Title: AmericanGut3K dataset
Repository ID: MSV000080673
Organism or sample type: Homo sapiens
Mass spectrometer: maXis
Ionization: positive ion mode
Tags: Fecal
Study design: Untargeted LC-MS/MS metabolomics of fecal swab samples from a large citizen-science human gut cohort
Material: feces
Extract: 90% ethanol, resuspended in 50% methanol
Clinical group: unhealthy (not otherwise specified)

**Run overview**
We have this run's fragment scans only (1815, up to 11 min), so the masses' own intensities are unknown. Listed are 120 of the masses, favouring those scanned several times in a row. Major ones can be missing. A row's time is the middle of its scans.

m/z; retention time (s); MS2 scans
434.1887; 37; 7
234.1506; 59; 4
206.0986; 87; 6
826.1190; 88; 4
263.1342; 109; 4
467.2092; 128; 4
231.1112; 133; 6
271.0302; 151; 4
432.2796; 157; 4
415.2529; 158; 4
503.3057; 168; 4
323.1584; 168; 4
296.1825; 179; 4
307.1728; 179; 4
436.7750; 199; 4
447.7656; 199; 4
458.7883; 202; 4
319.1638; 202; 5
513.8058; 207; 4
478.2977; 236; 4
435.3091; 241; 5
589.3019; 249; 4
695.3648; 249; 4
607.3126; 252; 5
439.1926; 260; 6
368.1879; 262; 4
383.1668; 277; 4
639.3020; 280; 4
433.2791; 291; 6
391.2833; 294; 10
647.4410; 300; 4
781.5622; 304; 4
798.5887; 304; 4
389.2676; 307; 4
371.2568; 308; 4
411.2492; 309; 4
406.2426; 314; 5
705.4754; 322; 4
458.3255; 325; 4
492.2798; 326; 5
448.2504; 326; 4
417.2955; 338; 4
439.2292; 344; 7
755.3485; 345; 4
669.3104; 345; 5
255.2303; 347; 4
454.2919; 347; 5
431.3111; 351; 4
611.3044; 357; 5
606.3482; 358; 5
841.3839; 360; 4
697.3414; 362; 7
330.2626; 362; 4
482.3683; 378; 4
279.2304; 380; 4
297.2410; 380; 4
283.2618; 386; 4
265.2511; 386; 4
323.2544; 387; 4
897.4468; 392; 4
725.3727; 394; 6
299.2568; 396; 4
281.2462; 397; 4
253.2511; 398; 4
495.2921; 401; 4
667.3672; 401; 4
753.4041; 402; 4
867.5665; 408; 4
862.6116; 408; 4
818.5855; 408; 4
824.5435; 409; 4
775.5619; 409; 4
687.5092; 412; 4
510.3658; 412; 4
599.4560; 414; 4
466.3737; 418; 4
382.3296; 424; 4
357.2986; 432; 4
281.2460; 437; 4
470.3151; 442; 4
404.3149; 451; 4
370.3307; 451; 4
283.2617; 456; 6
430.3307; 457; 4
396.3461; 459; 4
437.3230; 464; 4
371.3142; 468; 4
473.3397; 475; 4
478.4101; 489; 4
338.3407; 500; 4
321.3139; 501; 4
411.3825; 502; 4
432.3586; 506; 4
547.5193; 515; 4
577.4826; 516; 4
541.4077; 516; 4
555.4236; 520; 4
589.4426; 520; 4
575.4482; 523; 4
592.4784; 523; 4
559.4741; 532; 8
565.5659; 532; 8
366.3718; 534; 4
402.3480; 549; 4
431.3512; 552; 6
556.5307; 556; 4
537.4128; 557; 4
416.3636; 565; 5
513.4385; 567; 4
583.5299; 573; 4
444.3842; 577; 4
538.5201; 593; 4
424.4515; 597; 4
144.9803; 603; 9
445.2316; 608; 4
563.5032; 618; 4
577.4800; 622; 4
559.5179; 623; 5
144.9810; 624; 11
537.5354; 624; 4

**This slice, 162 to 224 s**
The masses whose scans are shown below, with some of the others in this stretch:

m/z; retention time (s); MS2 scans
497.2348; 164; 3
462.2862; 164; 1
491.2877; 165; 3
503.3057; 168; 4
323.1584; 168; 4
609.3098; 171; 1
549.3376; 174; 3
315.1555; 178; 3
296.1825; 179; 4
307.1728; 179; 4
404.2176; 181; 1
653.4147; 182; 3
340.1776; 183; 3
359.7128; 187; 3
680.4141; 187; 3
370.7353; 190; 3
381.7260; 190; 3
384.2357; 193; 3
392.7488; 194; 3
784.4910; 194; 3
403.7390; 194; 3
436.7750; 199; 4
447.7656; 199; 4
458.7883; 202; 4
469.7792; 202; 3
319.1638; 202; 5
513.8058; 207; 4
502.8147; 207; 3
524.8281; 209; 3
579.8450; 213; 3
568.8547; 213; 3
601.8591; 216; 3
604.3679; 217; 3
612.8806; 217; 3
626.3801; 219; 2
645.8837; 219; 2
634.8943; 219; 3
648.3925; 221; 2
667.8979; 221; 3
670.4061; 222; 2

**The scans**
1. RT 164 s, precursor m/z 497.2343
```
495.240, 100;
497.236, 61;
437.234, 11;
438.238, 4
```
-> Tentative composition C20H42KO11+. Another ion of the same compound would help confirm this. Much of the strong signal is not assigned to this ion.

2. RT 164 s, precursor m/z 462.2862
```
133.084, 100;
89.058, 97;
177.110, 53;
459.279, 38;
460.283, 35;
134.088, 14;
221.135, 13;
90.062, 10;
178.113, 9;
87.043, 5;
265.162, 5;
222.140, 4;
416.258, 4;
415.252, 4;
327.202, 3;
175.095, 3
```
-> Ion C19H44NO11+, likely [M+NH4]+ of C19H40O11; structure open. A better scan would help confirm this. (p = 0.86).
Peaks: 87.043 C4H7O2+ | 89.058 C4H9O2+ | 133.084 C6H13O3+ | 177.110 C8H17O4+ | 221.135 C10H21O5+
Chance of each structure for C19H40O11 [M+NH4]+: OCCOCCOCCOCCOCCOCCOCCOCCOCCOCO 23% | COC(O)COCCOCCOCCOCCOCCOCCOCCOCCO 3% | not listed 74%

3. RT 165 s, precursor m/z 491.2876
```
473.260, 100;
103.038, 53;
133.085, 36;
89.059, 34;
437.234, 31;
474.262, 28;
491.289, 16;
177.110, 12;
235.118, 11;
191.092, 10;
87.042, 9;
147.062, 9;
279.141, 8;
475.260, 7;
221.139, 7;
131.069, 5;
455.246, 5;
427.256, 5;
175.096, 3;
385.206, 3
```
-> Tentative composition C28H44O5P+. This spectrum alone may not be enough to confirm it.

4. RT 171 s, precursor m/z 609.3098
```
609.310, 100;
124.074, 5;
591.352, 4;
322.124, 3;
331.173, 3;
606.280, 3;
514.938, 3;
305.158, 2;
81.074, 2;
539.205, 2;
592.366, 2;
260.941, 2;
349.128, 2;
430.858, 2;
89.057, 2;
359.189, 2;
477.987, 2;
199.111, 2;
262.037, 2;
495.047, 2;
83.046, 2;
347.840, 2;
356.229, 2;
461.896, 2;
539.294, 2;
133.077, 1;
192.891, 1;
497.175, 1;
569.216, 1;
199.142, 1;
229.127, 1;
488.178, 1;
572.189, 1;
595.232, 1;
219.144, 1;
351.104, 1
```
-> Tentative composition C26H50NaO14+. Another ion of the same compound would help confirm this.

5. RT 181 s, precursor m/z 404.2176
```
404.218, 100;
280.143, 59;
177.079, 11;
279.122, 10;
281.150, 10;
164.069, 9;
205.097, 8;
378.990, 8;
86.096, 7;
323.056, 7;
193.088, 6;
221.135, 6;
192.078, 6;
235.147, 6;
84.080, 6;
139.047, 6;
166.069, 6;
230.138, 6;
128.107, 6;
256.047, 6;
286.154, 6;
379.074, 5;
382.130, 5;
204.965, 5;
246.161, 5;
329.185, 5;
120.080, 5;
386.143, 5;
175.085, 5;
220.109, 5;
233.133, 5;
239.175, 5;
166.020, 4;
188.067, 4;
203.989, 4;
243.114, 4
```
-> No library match. Candidate ion formulas, none certain: C21H30N3O5+ 0.09; C19H35NO6P+ 0.09. Low-mass fragments fit 86.096 C5H12N+, 84.080 C5H10N+.

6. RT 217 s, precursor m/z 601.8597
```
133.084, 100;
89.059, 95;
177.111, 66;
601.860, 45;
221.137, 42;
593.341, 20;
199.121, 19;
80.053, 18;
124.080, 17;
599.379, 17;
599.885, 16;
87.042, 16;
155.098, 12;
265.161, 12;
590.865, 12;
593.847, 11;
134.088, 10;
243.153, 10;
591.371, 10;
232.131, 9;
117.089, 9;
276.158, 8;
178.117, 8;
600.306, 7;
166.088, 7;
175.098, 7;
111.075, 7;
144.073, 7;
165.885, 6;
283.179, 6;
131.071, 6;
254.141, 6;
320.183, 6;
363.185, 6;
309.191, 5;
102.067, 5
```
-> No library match. Formula: undetermined. Low-mass fragments fit 144.073 C5H10N3O2+, 89.059 C4H9O2+, 87.042 C4H7O2+. Often a marker: 89.059 (polyethylene glycol unit); isomers are possible.

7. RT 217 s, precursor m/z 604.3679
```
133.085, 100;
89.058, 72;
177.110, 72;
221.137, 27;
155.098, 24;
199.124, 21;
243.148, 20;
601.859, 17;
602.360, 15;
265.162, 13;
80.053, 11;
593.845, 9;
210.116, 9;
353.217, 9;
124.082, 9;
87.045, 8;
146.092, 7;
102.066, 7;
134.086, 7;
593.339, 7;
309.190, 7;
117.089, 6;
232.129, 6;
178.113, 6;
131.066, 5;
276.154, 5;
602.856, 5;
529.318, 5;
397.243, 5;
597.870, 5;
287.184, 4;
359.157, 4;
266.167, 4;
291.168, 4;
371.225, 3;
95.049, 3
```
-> Tentative composition C30H54NO11+. A better scan would help confirm this. (p = 0.89).
Peaks: 87.045 C4H7O2+ | 89.058 C4H9O2+ | 117.089 C6H13O2+ | 133.085 C6H13O3+ | 177.110 C8H17O4+ | 221.137 C10H21O5+ | 232.129 C14H18NO2+ | 265.162 C12H25O6+

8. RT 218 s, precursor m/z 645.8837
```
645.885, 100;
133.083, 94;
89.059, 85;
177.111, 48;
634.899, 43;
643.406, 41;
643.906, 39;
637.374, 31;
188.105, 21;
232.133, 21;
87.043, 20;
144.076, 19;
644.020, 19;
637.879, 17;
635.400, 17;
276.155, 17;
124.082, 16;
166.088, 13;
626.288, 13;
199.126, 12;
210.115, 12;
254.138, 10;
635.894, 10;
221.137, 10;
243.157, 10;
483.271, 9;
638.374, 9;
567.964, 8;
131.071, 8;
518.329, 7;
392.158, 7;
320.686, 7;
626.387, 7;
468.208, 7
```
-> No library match. Formula: undetermined. Low-mass fragments fit 89.059 C4H9O2+, 87.043 C4H7O2+. Often a marker: 89.059 (polyethylene glycol unit); isomers are possible.

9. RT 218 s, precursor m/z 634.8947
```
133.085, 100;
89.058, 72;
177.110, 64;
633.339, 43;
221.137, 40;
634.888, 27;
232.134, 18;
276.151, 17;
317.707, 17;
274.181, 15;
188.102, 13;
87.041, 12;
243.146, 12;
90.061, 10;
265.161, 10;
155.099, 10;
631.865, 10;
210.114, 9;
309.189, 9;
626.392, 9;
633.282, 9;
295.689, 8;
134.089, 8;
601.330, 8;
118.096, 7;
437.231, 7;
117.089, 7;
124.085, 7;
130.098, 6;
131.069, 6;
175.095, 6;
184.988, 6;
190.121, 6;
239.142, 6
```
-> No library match. Formula: undetermined. Low-mass fragments fit 118.096 C4H12N3O+, 89.058 C4H9O2+. Often a marker: 89.058 (polyethylene glycol unit); isomers are possible.

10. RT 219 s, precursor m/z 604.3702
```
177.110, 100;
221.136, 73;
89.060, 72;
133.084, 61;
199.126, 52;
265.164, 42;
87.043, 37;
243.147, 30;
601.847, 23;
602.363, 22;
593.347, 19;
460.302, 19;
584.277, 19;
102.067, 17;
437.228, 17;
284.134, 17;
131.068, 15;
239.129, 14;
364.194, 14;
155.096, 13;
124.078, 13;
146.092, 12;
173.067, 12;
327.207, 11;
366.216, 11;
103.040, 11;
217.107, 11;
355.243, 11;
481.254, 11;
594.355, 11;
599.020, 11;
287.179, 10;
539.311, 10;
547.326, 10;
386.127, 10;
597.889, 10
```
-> Tentative composition C30H54NO11+. A better scan would help confirm this. (p = 0.87).
Peaks: 87.043 C4H7O2+ | 89.060 C4H9O2+ | 131.068 C6H11O3+ | 133.084 C6H13O3+ | 177.110 C8H17O4+ | 217.107 C10H17O5+ | 221.136 C10H21O5+ | 284.134 C10H22NO8+ | 287.179 C22H23+ | 327.207 C25H27+ | 355.243 C20H35O5+ | 364.194 C16H30NO8+ | 460.302 C27H42NO5+ | 481.254 C22H41O11+ (loss of C8H13N) | 539.311 C29H47O9+

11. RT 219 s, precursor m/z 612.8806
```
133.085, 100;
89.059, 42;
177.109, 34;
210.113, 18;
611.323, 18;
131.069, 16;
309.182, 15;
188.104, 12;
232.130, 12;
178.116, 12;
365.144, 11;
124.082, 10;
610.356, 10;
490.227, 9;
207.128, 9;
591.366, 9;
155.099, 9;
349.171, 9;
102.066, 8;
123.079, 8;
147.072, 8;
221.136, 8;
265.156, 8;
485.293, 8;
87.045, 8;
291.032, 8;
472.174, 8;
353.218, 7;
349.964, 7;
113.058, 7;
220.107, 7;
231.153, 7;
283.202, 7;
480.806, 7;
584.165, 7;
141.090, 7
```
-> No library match. Formula: undetermined. Low-mass fragments fit 89.059 C4H9O2+, 87.045 C4H7O2+. Often a marker: 89.059 (polyethylene glycol unit); isomers are possible.

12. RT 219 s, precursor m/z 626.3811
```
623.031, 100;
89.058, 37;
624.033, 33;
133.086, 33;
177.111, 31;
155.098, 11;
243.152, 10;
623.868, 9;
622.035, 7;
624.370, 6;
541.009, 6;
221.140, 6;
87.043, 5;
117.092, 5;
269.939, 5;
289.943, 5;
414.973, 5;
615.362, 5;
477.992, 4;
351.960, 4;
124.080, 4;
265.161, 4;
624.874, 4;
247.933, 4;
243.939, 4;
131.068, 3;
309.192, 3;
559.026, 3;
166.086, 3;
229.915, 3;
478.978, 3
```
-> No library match. Formula: undetermined. Low-mass fragments fit 89.058 C4H9O2+, 87.043 C4H7O2+. Often a marker: 89.058 (polyethylene glycol unit); isomers are possible.

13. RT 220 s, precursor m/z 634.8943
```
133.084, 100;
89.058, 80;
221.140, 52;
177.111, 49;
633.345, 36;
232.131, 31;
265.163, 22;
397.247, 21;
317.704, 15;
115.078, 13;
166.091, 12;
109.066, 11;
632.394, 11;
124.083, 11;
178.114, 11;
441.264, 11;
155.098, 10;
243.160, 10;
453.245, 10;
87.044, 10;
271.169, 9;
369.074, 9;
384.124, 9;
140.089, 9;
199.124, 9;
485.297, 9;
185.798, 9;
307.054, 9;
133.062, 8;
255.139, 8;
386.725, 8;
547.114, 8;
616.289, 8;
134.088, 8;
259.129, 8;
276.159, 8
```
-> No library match. Formula: undetermined. Low-mass fragments fit 89.058 C4H9O2+, 87.044 C4H7O2+. Often a marker: 89.058 (polyethylene glycol unit); isomers are possible.

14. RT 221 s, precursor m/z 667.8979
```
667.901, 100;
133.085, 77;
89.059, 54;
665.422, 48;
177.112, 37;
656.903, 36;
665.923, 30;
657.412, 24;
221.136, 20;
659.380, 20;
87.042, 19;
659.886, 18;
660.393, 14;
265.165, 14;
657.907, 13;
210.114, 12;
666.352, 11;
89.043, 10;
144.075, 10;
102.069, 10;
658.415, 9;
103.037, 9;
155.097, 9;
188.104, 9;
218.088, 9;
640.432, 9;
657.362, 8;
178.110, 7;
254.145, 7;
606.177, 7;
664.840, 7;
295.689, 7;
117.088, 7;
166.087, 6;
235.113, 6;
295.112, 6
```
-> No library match. Formula: undetermined. Low-mass fragments fit 103.037 C4H7O3+, 89.059 C4H9O2+, 87.042 C4H7O2+. Often a marker: 89.059 (polyethylene glycol unit); isomers are possible.

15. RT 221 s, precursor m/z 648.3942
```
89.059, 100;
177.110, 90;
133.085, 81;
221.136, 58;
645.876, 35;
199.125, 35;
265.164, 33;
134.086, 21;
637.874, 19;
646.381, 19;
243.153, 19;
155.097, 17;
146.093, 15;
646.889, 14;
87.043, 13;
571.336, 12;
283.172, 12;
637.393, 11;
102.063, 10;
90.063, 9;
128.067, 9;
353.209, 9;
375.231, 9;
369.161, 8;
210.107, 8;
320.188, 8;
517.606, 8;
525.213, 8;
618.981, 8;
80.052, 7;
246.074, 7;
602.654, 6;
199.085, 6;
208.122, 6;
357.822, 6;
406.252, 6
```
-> Tentative composition C32H58NO12+. A better scan would help confirm this. (p = 0.83).
Peaks: 87.043 C4H7O2+ | 89.059 C4H9O2+ | 133.085 C6H13O3+ | 177.110 C8H17O4+ | 221.136 C10H21O5+ | 246.074 C13H12NO4+ | 283.172 C12H27O7+ | 353.209 C23H29O3+ | 375.231 C19H35O7+ | 571.336 C30H51O10+ (loss of C2H7NO2)

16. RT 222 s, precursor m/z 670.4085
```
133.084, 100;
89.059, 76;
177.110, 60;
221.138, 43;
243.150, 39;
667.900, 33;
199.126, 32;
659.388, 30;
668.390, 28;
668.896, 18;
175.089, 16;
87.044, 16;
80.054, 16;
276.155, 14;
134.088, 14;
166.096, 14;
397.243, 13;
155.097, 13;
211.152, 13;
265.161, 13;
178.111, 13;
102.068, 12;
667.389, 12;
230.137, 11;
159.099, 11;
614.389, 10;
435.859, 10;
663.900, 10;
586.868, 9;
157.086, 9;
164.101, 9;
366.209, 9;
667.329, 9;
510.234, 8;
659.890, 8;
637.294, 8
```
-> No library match. Formula: undetermined. Low-mass fragments fit 89.059 C4H9O2+, 87.044 C4H7O2+. Often a marker: 89.059 (polyethylene glycol unit); isomers are possible.

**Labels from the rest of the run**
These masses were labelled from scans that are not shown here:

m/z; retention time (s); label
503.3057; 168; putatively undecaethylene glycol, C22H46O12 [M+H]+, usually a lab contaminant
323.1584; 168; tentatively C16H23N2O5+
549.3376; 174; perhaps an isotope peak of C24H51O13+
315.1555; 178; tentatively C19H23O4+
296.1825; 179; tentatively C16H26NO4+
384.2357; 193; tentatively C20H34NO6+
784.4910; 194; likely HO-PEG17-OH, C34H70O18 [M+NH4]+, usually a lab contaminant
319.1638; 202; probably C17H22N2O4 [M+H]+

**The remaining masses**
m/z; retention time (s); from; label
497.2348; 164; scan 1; tentatively C20H42KO11+ (the spectrum may be mixed)
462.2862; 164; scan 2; probably C19H40O11 [M+NH4]+
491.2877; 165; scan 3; tentatively C28H44O5P+, in a PEG-type series, so probably a contaminant
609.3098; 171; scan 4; tentatively C26H50NaO14+
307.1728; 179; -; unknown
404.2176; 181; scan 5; unknown
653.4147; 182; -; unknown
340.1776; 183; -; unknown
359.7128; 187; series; probably a PEG-type polymer or detergent, one of a series with steps of C2H4O
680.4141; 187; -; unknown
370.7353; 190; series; probably a PEG-type polymer or detergent, one of a series with steps of C2H4O
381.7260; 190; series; probably a PEG-type polymer or detergent, one of a series with steps of C2H4O
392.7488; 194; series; probably a PEG-type polymer or detergent, one of a series with steps of C2H4O
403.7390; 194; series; probably a PEG-type polymer or detergent, one of a series with steps of C2H4O
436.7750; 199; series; probably a PEG-type polymer or detergent, one of a series with steps of C2H4O
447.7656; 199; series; probably a PEG-type polymer or detergent, one of a series with steps of C2H4O
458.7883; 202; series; probably a PEG-type polymer or detergent, one of a series with steps of C2H4O
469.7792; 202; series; probably a PEG-type polymer or detergent, one of a series with steps of C2H4O
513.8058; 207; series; probably a PEG-type polymer or detergent, one of a series with steps of C2H4O
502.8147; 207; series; probably a PEG-type polymer or detergent, one of a series with steps of C2H4O
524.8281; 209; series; probably a PEG-type polymer or detergent, one of a series with steps of C2H4O
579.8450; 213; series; probably a PEG-type polymer or detergent, one of a series with steps of C2H4O
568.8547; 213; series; probably a PEG-type polymer or detergent, one of a series with steps of C2H4O
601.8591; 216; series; probably a PEG-type polymer or detergent, one of a series with steps of C2H4O
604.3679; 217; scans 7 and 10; tentatively C30H54NO11+, in a PEG-type series, so probably a contaminant
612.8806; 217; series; probably a PEG-type polymer or detergent, one of a series with steps of C2H4O
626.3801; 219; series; probably a PEG-type polymer or detergent, one of a series with steps of C2H4O
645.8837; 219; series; probably a PEG-type polymer or detergent, one of a series with steps of C2H4O
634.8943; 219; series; probably a PEG-type polymer or detergent, one of a series with steps of C2H4O
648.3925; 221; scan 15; tentatively C32H58NO12+, in a PEG-type series, so probably a contaminant
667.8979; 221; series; probably a PEG-type polymer or detergent, one of a series with steps of C2H4O
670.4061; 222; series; probably a PEG-type polymer or detergent, one of a series with steps of C2H4O